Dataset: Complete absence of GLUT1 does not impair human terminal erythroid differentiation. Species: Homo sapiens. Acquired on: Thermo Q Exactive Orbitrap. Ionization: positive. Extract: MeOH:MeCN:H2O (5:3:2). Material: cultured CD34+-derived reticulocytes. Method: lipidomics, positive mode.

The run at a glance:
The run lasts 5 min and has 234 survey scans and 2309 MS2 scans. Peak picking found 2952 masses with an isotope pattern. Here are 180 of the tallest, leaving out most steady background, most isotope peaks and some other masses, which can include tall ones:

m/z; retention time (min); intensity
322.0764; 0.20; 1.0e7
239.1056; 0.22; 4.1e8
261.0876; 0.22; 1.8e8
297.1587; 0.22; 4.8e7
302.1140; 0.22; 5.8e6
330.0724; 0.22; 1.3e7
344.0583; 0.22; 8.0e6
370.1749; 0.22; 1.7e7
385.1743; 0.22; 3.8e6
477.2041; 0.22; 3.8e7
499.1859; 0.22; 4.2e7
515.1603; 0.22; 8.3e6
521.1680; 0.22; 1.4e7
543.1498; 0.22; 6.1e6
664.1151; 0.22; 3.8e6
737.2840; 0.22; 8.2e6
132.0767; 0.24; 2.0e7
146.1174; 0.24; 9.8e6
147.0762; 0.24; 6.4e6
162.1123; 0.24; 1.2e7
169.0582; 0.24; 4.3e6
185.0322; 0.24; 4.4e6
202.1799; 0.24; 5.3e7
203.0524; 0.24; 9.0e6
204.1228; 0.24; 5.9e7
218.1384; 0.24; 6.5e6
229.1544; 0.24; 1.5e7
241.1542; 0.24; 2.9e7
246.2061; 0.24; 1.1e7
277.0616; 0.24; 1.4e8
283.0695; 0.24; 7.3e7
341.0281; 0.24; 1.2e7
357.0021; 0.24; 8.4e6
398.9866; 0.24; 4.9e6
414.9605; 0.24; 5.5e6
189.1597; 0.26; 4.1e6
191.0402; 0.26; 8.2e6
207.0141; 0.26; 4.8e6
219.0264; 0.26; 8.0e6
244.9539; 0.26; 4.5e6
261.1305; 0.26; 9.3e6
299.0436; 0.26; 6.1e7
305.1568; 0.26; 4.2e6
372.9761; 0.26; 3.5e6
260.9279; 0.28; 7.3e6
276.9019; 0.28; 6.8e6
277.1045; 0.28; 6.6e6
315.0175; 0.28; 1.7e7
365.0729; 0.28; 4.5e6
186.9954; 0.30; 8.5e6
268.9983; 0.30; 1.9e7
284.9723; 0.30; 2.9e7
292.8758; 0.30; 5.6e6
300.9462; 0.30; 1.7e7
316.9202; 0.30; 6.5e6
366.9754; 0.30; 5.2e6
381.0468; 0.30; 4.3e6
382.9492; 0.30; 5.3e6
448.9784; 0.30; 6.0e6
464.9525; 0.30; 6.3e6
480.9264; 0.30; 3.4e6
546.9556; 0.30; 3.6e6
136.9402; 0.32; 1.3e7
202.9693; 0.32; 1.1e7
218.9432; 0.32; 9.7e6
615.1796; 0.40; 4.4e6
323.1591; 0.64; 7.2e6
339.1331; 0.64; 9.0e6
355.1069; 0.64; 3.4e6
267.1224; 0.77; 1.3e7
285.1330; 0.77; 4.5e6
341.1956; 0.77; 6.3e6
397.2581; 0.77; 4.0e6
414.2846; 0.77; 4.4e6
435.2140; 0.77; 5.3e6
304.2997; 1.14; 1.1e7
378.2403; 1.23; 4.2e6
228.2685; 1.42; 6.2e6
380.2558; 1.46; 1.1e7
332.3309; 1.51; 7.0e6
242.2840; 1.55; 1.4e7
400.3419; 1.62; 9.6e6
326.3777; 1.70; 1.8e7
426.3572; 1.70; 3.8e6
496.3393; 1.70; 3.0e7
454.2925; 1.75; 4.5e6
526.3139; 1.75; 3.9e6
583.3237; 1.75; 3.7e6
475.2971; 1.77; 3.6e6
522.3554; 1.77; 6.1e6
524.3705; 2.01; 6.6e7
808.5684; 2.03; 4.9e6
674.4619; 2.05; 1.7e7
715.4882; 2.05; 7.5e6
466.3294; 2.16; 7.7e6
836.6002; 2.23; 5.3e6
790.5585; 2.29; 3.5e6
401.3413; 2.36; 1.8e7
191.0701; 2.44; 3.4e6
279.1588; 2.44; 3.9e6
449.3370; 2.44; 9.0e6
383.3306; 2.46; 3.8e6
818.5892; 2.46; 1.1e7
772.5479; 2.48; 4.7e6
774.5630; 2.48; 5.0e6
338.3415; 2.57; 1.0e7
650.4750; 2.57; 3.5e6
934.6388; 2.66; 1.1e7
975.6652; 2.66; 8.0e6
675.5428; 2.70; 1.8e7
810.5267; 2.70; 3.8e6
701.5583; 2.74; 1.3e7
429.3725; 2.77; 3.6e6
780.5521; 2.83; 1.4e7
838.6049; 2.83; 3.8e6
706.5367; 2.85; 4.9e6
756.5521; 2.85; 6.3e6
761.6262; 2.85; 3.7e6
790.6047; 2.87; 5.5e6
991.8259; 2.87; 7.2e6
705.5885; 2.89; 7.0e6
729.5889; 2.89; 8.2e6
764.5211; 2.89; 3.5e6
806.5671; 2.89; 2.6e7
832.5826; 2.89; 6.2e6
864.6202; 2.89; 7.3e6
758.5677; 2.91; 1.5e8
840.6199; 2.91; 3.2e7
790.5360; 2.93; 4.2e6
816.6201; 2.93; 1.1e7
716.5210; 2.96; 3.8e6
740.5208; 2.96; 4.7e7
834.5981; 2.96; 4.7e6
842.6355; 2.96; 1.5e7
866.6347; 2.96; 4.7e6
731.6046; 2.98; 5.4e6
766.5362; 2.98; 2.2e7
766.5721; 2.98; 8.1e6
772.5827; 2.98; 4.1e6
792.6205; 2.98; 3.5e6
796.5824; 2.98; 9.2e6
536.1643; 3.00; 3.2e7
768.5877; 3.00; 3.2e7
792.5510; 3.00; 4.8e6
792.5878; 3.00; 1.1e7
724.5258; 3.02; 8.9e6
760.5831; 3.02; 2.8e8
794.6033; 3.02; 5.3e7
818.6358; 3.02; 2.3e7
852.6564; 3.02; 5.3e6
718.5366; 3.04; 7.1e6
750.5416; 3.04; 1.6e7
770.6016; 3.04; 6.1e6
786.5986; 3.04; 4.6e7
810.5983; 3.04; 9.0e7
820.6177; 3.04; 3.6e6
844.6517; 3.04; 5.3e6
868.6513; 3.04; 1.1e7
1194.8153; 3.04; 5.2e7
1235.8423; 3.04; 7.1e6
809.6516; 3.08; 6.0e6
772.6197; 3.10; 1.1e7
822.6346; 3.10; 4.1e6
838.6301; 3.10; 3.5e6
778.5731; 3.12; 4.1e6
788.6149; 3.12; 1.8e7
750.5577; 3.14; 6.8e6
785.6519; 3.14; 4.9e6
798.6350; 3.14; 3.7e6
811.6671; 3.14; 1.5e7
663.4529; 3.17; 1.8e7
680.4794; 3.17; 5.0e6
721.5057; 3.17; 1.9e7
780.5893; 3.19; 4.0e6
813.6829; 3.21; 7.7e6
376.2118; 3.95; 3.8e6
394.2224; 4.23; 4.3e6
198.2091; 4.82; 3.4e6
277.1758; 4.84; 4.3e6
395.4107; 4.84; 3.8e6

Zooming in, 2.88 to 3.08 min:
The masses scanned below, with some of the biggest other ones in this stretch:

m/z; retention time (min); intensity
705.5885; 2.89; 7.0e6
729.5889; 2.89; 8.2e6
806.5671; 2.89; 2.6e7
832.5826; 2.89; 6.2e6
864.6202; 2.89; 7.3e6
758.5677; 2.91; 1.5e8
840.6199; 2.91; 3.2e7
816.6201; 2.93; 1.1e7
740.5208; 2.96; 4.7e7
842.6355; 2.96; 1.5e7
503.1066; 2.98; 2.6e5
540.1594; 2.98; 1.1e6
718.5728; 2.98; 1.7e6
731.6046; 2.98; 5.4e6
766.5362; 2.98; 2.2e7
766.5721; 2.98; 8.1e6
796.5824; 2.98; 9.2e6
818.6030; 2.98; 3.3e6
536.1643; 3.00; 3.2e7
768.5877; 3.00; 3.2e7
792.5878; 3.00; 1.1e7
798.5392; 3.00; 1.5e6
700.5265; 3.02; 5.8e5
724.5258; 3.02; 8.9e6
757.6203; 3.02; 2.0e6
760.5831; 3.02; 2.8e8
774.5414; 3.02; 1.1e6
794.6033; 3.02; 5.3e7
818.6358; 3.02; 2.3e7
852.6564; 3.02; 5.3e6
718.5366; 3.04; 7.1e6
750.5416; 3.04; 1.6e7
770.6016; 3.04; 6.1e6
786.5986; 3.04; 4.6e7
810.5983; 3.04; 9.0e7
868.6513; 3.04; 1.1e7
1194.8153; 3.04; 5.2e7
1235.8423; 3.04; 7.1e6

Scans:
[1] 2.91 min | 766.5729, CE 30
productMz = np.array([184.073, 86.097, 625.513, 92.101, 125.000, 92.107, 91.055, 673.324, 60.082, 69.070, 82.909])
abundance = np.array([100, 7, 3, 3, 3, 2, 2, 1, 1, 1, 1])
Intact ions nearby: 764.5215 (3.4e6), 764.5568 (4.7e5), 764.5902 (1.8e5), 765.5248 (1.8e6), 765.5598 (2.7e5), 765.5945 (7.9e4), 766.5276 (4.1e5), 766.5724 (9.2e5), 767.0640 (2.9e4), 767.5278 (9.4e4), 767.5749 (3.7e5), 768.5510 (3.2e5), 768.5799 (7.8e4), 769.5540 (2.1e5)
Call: Level 3: PC O-36:5 | C44H80NO7P | [M+H]+.
Peaks:
  86.097 = C5H12N+
  184.073 = C5H15NO4P+

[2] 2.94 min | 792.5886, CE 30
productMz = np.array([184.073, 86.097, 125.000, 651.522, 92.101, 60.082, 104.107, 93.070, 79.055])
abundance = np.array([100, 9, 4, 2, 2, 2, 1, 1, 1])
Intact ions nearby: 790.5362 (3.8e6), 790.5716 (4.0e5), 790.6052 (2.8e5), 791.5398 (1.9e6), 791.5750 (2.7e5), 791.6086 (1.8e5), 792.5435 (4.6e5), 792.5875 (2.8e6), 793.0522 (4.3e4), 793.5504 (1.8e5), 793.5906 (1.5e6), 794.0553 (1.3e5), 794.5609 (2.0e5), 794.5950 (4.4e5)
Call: Level 3: PC O-38:6 | C46H82NO7P | [M+H]+.
Peaks:
  86.097 = C5H12N+
  184.073 = C5H15NO4P+

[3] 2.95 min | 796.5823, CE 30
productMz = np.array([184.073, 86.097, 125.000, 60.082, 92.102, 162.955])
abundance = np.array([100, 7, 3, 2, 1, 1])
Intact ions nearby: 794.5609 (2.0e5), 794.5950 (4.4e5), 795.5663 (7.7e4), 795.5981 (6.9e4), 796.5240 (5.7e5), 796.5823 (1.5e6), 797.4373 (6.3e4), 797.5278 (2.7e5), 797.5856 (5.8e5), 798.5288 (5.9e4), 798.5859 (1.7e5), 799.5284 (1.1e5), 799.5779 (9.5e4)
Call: Best ion formula, uncertain: C45H83NO8P+. Confidence 0.88. Class: Glycerophospholipids.
Peaks:
  86.097 = C5H12N+
  184.073 = C5H15NO4P+

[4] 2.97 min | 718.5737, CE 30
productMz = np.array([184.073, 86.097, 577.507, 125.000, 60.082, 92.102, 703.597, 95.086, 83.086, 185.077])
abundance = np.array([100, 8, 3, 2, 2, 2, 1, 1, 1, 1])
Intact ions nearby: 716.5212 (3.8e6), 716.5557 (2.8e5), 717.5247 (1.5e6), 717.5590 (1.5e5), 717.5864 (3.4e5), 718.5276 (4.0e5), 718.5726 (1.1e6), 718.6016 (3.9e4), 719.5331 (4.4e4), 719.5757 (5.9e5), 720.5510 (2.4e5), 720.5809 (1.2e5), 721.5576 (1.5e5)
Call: [M+H]+ of PC O-32:1, C40H80NO7P (rule-based lipid annotation).
Peaks:
  86.097 = C5H12N+
  184.073 = C5H15NO4P+

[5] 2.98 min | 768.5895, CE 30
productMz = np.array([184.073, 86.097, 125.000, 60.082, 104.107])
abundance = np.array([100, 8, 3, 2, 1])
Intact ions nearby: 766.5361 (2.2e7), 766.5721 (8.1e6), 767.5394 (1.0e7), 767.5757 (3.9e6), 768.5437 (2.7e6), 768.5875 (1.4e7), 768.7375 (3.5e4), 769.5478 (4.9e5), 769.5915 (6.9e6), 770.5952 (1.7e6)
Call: Level 3: PC O-36:4 | C44H82NO7P | [M+H]+.
Peaks:
  86.097 = C5H12N+
  184.073 = C5H15NO4P+

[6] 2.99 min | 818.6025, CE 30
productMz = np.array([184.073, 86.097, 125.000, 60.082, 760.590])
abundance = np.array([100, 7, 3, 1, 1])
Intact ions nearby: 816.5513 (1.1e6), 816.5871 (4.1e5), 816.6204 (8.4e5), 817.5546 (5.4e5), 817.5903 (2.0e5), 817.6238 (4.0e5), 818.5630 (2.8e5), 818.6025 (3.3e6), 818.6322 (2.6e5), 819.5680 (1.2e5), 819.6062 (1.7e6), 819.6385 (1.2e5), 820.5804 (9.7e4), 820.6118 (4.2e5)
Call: Lipid: PC O-40:7 (C48H84NO7P, [M+H]+).
Peaks:
  86.097 = C5H12N+
  184.073 = C5H15NO4P+

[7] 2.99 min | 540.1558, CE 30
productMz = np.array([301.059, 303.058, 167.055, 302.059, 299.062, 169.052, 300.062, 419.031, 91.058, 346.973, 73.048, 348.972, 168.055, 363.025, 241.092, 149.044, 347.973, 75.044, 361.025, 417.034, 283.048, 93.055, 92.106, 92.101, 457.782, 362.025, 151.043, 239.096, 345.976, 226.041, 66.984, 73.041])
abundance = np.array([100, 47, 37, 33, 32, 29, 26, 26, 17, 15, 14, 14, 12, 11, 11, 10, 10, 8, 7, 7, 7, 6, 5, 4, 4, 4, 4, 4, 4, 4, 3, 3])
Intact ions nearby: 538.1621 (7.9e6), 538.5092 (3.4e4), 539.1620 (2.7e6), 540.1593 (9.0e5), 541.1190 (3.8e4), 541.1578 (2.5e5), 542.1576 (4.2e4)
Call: By mass alone: 169.052 C9H5N4+, 93.055 C3H9O3+, 75.044 C3H7O2+. No confident formula. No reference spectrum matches.

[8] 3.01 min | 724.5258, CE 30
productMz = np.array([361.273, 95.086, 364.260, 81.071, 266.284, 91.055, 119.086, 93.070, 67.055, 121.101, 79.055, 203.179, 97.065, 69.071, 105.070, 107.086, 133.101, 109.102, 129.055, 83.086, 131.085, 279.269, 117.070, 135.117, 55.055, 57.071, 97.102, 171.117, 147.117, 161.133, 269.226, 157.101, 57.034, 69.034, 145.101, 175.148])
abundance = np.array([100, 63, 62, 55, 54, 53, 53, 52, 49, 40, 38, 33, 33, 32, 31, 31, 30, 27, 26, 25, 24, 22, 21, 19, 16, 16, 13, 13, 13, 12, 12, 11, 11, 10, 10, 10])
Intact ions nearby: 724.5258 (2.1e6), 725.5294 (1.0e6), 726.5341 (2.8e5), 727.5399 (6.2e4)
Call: Composition C41H75NO7P+; not identified further. Confidence 1.00. Class: Glycerophospholipids.
Peaks:
  55.055 = C4H7+
  57.034 = C3H5O+
  57.071 = C4H9+
  67.055 = C5H7+
  69.034 = C4H5O+
  69.071 = C5H9+
  79.055 = C6H7+
  81.071 = C6H9+
  83.086 = C6H11+
  91.055 = C7H7+
  93.070 = C7H9+
  95.086 = C7H11+
  97.065 = C6H9O+
  97.102 = C7H13+
  105.070 = C8H9+
  107.086 = C8H11+
  109.102 = C8H13+
  117.070 = C9H9+
  119.086 = C9H11+
  121.101 = C9H13+
  129.055 = C6H9O3+
  131.085 = C10H11+
  133.101 = C10H13+
  135.117 = C10H15+
  145.101 = C11H13+
  147.117 = C11H15+
  157.101 = C12H13+
  161.133 = C12H17+
  171.117 = C13H15+
  175.148 = C13H19+
  203.179 = C15H23+
  279.269 = C19H35O+

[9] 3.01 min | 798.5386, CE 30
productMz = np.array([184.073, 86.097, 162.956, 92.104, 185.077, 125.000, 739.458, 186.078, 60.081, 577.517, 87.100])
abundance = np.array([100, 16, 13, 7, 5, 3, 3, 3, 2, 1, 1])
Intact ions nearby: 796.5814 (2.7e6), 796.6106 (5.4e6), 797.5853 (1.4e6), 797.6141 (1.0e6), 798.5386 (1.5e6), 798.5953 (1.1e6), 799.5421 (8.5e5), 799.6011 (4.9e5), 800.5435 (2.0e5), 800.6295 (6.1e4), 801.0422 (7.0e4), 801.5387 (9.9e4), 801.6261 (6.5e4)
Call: Likely formula C42H82NO8P ([M+K]+, ion C42H82KNO8P+). This scan alone may not settle the call. Confidence 0.82.
Peaks:
  86.097 = C5H12N+
  162.956 = C2H5KO4P+

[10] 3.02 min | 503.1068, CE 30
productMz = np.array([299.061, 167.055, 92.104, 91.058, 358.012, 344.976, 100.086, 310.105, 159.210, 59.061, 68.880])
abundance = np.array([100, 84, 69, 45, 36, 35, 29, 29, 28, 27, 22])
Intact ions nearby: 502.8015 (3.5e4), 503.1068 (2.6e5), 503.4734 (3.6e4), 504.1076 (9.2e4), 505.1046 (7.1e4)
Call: Reads as siloxane background ion. This scan alone may not settle the call. Confidence 0.93.

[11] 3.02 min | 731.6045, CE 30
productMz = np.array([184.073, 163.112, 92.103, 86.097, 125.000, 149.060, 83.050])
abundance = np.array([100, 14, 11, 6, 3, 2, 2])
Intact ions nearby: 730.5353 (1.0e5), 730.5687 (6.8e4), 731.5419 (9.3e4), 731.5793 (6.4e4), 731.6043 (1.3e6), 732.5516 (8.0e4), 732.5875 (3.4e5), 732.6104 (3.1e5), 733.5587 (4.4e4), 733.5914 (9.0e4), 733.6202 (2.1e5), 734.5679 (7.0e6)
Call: Level 3: SM 36:1;O2 | C41H83N2O6P | [M+H]+.
Peaks:
  86.097 = C5H12N+
  163.112 = C11H15O+
  184.073 = C5H15NO4P+

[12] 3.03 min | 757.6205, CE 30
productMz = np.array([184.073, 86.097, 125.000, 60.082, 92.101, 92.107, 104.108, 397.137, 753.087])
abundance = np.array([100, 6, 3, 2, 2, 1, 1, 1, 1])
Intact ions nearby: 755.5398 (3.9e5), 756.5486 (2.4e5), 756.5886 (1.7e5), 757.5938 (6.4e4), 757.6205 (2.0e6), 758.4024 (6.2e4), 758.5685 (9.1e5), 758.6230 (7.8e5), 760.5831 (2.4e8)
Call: Fragments are those of a sphingomyelin. Mass fits SM 38:2;O2, C43H85N2O6P, as [M+H]+. Sum composition; the individual chains are not resolved.
Peaks:
  86.097 = C5H12N+
  184.073 = C5H15NO4P+

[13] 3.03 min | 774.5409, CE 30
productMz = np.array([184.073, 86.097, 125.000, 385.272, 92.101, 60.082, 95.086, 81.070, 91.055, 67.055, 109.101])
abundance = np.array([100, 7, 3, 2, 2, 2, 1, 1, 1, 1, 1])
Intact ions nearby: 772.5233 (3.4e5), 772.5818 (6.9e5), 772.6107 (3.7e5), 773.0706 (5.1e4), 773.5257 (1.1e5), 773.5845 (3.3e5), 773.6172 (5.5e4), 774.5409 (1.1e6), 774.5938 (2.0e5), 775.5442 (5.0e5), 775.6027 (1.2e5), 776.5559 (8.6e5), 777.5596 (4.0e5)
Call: Composition C45H77NO7P+; not identified further. Confidence 0.92. Class: Glycerophospholipids. This scan alone may not settle the call.
Peaks:
  86.097 = C5H12N+
  184.073 = C5H15NO4P+

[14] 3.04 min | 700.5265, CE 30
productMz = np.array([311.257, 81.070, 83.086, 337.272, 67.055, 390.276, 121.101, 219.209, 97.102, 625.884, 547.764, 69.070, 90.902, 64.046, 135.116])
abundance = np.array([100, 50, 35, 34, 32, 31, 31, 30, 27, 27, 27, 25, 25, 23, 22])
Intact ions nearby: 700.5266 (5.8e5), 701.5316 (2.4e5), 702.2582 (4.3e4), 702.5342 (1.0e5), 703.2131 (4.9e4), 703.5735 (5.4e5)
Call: Composition C39H75NO7P+; not identified further.

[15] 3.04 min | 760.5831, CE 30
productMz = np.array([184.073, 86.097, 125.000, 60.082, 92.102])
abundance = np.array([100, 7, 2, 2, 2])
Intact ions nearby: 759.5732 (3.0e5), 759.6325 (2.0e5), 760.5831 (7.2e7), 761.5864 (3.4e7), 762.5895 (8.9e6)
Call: Elutes with scan 9, and together they fit one molecule, C42H82NO8P, as [M+K]+ there and [M+H]+ here. Fragments are those of a phosphatidylcholine. Mass fits PC 34:1, C42H82NO8P, as [M+H]+.
Peaks:
  86.097 = C5H12N+
  184.073 = C5H15NO4P+

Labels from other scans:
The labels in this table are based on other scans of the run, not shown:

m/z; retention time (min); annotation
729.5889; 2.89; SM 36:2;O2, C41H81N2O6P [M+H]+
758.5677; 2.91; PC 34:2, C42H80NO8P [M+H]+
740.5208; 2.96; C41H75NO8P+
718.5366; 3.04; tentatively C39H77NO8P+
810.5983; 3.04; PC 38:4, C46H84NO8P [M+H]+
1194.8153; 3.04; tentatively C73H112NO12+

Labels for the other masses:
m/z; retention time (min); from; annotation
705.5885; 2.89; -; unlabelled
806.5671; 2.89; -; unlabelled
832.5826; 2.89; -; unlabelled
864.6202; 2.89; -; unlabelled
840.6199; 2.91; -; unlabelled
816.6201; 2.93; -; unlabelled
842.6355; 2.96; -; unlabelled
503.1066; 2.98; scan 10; probably a siloxane background ion
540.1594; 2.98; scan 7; unlabelled
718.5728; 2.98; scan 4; PC O-32:1, C40H80NO7P [M+H]+
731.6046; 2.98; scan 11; SM 36:1;O2, C41H83N2O6P [M+H]+
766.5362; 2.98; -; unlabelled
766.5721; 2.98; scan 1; PC O-36:5, C44H80NO7P [M+H]+
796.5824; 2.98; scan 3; tentatively C45H83NO8P+
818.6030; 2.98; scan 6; PC O-40:7, C48H84NO7P [M+H]+
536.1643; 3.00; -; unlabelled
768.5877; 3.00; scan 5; PC O-36:4, C44H82NO7P [M+H]+
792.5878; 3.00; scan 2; PC O-38:6, C46H82NO7P [M+H]+
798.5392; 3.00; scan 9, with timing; probably [M+K]+ of the molecule that gives 760.5831 (PC 34:1)
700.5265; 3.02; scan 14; probably C39H75NO7P+
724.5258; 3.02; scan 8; C41H75NO7P+
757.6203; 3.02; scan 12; SM 38:2;O2, C43H85N2O6P [M+H]+
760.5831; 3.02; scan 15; PC 34:1, C42H82NO8P [M+H]+
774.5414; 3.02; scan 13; probably C45H77NO7P+
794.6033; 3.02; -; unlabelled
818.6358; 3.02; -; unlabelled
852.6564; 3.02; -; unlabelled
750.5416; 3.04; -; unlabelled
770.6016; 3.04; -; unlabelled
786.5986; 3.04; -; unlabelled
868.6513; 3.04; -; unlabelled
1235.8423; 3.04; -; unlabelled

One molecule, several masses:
- At 3.02 min, 2 masses probably come from one molecule, PC 34:1 (C42H82NO8P): 760.5831 [M+H]+ and 798.5392 [M+K]+.